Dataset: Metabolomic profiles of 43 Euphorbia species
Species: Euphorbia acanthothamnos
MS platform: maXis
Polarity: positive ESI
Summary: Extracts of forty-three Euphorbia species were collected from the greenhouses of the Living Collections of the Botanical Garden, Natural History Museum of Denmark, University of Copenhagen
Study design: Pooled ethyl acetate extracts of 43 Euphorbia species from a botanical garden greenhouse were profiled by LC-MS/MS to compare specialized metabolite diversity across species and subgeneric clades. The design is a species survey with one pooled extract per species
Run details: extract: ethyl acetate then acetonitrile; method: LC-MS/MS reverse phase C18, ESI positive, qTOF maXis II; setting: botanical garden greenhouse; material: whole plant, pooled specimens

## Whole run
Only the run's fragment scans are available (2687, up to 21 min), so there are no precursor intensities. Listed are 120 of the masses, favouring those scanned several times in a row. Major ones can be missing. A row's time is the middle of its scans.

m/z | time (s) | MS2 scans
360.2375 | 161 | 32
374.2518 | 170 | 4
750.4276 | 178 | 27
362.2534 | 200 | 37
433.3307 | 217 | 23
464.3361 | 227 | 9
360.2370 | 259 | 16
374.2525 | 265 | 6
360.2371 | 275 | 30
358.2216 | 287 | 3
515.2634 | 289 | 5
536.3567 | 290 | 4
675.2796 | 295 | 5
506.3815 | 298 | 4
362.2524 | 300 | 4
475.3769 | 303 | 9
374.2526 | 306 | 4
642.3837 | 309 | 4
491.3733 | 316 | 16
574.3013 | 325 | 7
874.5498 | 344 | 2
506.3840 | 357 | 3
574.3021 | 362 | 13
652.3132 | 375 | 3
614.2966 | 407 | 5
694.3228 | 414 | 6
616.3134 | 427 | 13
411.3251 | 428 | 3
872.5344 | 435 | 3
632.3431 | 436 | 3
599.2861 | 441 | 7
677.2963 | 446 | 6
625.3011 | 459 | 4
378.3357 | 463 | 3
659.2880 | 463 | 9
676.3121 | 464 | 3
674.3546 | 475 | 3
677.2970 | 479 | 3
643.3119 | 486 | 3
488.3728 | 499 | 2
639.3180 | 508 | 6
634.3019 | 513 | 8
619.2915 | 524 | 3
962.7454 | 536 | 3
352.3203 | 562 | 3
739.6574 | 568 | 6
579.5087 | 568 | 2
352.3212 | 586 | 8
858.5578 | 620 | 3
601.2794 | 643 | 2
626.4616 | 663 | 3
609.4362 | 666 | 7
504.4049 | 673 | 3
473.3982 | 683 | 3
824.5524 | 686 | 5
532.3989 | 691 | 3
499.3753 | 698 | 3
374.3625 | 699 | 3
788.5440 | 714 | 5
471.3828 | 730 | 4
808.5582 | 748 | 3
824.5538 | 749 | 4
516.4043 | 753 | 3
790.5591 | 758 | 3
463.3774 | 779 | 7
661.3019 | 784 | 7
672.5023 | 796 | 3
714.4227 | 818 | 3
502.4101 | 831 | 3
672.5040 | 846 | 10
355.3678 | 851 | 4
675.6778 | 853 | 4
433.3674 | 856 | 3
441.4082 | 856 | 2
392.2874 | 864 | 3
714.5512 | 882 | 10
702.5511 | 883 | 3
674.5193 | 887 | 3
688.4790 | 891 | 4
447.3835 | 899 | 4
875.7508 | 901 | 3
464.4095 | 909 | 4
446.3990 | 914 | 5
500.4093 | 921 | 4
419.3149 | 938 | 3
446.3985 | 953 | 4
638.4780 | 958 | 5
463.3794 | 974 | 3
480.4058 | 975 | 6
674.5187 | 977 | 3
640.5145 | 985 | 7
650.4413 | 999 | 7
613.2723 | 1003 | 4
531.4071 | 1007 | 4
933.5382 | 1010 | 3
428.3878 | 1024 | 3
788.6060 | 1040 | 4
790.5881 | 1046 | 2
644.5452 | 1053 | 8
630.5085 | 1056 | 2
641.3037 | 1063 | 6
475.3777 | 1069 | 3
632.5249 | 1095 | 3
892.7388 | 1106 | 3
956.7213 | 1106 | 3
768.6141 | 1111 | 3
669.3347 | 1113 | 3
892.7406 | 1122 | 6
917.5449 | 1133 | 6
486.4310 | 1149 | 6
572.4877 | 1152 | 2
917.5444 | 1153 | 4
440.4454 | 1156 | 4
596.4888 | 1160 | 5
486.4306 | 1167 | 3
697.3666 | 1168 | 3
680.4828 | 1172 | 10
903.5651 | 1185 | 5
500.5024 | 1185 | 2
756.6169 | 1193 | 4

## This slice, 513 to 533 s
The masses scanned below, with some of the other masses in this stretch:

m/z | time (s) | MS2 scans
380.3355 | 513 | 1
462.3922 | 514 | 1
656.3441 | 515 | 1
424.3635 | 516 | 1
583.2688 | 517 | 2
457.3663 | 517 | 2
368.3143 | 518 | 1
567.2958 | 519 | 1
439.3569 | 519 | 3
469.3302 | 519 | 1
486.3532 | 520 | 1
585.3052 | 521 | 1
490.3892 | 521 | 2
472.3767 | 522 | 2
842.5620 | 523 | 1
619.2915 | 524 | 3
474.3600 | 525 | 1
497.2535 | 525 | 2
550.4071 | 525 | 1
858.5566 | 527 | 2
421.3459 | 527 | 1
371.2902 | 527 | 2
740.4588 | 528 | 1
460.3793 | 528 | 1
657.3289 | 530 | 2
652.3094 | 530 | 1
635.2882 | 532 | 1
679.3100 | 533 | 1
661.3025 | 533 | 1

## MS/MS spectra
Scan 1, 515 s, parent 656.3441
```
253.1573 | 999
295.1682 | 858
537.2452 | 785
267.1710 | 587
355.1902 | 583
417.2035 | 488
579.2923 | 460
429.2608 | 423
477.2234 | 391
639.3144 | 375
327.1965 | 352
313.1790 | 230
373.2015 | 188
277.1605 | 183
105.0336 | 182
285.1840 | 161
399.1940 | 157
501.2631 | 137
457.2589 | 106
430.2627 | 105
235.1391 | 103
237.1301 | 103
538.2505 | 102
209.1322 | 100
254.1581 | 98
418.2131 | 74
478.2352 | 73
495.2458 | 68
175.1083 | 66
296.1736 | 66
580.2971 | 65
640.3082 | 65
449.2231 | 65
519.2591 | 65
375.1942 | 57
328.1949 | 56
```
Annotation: Neutral losses: NH3 to 639.3144.

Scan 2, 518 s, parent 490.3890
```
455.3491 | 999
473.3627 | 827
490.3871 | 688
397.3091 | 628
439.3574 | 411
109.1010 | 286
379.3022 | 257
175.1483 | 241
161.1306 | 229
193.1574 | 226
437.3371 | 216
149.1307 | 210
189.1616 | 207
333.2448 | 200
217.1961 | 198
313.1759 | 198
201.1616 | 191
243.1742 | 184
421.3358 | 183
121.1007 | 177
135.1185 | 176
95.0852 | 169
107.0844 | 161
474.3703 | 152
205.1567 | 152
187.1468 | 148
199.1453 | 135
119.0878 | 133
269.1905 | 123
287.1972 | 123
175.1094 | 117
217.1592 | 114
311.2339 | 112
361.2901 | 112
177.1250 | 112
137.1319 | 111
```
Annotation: Tentative composition C30H52NO4+.

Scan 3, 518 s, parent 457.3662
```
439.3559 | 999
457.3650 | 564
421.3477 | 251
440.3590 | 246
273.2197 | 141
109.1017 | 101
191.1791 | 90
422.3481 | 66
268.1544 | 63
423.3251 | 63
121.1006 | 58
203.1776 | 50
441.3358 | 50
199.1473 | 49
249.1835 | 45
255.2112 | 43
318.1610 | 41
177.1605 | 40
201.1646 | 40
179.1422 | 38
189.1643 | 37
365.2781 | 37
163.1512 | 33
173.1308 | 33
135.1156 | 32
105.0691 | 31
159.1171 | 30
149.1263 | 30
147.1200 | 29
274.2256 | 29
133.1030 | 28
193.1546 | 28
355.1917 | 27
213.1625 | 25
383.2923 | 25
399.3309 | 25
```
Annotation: Tentative composition C30H49O3+. Another ion of the same compound would help confirm this. Estimated probability 0.82.
Peak formulas, by exact mass: m/z 191.1791 C14H23+ | m/z 199.1473 C15H19+ | m/z 203.1776 C15H23+ | m/z 249.1835 C16H25O2+ | m/z 273.2197 C19H29O+ | m/z 439.3559 C30H47O2+ (H2O lost) | m/z 457.3650 precursor

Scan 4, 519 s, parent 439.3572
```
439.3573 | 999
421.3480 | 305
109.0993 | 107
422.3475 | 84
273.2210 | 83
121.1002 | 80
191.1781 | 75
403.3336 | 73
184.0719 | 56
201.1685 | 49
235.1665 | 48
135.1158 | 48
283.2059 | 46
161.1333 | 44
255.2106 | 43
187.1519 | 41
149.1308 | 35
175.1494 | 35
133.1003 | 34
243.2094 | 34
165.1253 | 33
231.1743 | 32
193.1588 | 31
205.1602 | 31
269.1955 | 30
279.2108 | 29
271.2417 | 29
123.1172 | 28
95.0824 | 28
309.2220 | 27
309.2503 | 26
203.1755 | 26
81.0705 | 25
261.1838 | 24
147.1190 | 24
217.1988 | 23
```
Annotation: Neutral losses: 2 H2O to 403.3336. Low-mass fragments fit 149.1308 C11H17+, 135.1158 C10H15+, 133.1003 C10H13+.

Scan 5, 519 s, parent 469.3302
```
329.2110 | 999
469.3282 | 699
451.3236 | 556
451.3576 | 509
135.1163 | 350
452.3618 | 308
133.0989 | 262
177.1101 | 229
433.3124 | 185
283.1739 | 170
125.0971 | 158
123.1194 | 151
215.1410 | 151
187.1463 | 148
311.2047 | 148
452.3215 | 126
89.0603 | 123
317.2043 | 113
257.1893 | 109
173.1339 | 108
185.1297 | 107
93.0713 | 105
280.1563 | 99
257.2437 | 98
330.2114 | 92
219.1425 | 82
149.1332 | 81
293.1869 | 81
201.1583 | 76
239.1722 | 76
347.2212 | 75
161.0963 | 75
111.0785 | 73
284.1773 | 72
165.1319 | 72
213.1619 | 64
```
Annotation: Tentative composition C30H45O4+.

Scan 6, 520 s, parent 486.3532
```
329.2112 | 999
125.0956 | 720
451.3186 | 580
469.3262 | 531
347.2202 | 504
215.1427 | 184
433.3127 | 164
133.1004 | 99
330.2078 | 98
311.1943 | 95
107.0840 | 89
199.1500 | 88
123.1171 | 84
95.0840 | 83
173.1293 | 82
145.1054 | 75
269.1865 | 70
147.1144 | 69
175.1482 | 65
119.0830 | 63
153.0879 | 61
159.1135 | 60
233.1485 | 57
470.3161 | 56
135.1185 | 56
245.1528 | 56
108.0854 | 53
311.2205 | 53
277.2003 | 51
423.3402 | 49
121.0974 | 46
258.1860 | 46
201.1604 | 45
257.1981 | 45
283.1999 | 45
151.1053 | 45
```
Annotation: Low-mass fragments fit 133.1004 C10H13+, 125.0956 C8H13O+.

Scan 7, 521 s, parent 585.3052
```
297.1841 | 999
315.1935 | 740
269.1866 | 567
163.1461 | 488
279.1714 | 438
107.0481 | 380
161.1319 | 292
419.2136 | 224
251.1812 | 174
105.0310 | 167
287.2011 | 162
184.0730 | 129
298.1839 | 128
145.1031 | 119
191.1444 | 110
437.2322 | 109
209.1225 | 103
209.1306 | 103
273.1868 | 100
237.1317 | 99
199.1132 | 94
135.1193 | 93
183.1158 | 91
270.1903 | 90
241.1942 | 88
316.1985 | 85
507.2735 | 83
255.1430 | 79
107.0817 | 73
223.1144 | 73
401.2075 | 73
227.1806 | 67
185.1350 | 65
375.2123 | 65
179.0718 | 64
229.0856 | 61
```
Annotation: Ion formula C33H45O9+; adduct and structure open. Estimated probability 0.98. Likely class: Prenol lipids.
Peak formulas, by exact mass: m/z 107.0481 C7H7O+ | m/z 163.1461 C12H19+ | m/z 183.1158 C14H15+ | m/z 209.1306 C16H17+ | m/z 237.1317 C10H21O6+ | m/z 241.1942 C18H25+ | m/z 255.1430 C10H23O7+ | m/z 279.1714 C20H23O+ | m/z 297.1841 C20H25O2+ | m/z 315.1935 C20H27O3+

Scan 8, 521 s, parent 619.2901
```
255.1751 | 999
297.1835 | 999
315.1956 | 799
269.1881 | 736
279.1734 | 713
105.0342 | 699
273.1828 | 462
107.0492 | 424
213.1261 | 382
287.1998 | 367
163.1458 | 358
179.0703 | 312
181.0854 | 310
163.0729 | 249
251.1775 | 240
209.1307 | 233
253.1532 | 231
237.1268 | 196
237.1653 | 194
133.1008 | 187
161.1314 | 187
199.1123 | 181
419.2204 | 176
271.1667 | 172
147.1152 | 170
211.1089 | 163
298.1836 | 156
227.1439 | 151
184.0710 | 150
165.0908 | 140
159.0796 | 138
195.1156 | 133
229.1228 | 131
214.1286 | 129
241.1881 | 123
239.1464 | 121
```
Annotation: Low-mass fragments fit 147.1152 C11H15+, 133.1008 C10H13+.

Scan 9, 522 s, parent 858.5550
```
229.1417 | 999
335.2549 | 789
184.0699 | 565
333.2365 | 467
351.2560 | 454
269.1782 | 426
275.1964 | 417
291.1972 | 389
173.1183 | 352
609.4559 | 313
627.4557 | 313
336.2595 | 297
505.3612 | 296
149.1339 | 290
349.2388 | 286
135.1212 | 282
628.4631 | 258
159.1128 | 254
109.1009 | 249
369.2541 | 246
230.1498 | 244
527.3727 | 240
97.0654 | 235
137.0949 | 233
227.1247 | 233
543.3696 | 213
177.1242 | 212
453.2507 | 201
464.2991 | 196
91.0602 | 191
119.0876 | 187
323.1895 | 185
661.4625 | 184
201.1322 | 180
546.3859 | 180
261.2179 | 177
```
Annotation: Low-mass fragments fit 109.1009 C8H13+.

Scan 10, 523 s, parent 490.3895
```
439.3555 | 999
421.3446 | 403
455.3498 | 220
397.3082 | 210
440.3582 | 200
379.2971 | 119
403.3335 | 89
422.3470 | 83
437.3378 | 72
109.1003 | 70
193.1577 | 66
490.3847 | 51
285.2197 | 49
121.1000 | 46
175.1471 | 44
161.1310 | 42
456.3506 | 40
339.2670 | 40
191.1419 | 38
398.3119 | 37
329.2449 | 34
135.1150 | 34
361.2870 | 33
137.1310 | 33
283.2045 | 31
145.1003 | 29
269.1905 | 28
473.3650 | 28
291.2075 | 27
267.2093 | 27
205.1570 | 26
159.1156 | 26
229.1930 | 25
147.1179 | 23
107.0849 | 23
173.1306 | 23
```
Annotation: C30H52NO4+; most likely C30H48O4 as [M+NH4]+. No structure assigned.

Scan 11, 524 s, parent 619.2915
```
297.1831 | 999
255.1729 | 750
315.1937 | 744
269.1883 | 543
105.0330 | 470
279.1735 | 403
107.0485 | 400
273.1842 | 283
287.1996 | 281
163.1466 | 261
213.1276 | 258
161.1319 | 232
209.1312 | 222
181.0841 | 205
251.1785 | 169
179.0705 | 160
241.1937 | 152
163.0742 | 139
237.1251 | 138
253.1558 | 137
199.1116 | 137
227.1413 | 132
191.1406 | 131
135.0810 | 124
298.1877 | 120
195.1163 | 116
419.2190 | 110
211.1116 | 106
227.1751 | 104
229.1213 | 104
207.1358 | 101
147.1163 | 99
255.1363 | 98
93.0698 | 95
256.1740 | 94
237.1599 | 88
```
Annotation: Low-mass fragments fit 163.1466 C12H19+, 147.1163 C11H15+, 107.0485 C7H7O+, 93.0698 C7H9+.

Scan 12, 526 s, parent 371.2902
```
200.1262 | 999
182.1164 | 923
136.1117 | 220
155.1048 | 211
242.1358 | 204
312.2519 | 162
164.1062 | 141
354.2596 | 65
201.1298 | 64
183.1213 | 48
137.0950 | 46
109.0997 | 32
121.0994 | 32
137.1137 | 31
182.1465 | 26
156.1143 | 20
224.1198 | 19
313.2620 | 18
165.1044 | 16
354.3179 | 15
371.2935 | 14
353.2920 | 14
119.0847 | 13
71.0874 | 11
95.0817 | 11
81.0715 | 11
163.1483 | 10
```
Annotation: Ion formula C20H39N2O4+; adduct and structure open. Estimated probability 1.00. Likely class: Fatty Acyls.
Peak formulas, by exact mass: m/z 136.1117 C9H14N+ | m/z 137.0950 C9H13O+ | m/z 155.1048 C9H15O2+ | m/z 164.1062 C10H14NO+ | m/z 182.1164 C10H16NO2+ | m/z 200.1262 C10H18NO3+ | m/z 312.2519 C18H34NO3+ (C2H5NO lost)

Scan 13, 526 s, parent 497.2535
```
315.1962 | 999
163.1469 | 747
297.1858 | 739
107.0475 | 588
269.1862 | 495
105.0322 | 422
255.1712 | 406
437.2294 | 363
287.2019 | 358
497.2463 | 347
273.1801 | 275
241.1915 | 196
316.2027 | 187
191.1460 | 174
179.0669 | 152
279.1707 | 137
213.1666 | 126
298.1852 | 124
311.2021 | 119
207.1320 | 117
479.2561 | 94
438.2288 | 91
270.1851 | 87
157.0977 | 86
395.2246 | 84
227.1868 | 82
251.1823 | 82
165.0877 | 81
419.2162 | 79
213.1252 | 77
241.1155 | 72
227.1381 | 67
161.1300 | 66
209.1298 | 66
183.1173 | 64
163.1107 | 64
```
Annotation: Ion formula C29H37O7+; adduct and structure open. This scan alone may not settle the call.

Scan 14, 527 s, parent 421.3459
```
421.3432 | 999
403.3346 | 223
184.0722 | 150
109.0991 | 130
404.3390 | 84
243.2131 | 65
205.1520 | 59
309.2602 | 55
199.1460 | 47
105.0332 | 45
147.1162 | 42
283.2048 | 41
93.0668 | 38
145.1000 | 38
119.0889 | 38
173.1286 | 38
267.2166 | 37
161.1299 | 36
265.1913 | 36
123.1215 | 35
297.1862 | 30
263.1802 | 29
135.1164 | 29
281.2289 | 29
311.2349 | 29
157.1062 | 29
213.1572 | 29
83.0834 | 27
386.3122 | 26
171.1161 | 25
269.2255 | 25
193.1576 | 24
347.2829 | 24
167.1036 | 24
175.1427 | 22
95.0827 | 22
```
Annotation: Neutral losses: H2O to 403.3346. Low-mass fragments fit 171.1161 C13H15+, 147.1162 C11H15+, 145.1000 C11H13+, 135.1164 C10H15+.

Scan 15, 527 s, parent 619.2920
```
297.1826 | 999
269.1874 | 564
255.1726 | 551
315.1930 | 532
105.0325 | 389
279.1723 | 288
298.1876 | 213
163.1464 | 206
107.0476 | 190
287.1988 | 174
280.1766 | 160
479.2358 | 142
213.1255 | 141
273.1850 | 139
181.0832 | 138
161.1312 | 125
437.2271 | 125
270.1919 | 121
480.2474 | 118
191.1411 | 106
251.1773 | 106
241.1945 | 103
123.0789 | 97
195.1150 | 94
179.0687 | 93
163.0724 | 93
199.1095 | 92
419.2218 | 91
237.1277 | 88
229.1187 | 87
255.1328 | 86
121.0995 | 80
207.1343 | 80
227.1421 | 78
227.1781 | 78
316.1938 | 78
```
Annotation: Low-mass fragments fit 163.1464 C12H19+.

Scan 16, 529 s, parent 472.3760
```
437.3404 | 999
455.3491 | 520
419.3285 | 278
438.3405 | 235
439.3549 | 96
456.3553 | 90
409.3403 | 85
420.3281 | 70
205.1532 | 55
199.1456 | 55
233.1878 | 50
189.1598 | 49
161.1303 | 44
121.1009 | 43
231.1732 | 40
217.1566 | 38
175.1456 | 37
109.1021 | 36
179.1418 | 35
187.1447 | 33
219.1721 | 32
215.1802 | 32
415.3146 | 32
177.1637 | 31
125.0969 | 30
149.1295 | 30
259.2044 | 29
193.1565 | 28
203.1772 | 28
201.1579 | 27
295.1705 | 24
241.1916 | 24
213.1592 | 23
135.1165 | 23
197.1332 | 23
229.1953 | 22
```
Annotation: C30H50NO3+; most likely C30H46O3 as [M+NH4]+. No structure assigned. Estimated probability 0.94.
Peak formulas, by exact mass: m/z 233.1878 C16H25O+ | m/z 419.3285 C30H43O+ (2 H2O + NH3 lost) | m/z 437.3404 C30H45O2+ (H2O + NH3 lost) | m/z 455.3491 C30H47O3+ (NH3 lost)

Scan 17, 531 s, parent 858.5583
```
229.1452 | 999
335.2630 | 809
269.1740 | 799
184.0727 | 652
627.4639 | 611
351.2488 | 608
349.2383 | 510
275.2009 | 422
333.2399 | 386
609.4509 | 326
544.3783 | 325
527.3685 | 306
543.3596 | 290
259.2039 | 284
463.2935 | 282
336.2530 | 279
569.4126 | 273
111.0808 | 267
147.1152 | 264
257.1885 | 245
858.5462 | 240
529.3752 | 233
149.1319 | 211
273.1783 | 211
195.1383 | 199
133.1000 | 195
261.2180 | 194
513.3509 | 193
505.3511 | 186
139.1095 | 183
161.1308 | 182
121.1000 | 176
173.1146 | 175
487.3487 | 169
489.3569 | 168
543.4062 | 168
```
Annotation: Low-mass fragments fit 149.1319 C11H17+, 147.1152 C11H15+, 133.1000 C10H13+.

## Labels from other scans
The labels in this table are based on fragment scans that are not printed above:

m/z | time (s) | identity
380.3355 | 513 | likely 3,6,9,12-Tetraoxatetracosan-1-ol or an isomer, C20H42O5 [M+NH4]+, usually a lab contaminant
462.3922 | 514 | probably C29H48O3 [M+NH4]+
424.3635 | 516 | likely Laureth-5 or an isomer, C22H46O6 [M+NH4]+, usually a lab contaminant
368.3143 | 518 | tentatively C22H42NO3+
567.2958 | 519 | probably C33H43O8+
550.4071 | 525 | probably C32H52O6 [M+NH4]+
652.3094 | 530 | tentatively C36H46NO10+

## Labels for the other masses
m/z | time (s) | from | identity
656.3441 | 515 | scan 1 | unknown
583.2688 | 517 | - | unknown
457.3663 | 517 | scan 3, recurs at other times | tentatively C30H49O3+ (perhaps background, or a peak's tail)
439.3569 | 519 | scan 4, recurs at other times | unknown (perhaps background, or a peak's tail)
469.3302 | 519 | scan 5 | tentatively C30H45O4+
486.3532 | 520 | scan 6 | unknown
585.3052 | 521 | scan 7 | C33H45O9+
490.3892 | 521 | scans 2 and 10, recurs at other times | probably C30H48O4 [M+NH4]+ (perhaps background, or a peak's tail)
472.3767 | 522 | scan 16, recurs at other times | probably C30H46O3 [M+NH4]+ (perhaps background, or a peak's tail)
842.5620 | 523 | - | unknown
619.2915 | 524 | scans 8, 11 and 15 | unknown
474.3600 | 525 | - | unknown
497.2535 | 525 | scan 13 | probably C29H37O7+
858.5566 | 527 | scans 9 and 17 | unknown
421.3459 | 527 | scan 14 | unknown
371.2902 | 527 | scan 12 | C20H39N2O4+
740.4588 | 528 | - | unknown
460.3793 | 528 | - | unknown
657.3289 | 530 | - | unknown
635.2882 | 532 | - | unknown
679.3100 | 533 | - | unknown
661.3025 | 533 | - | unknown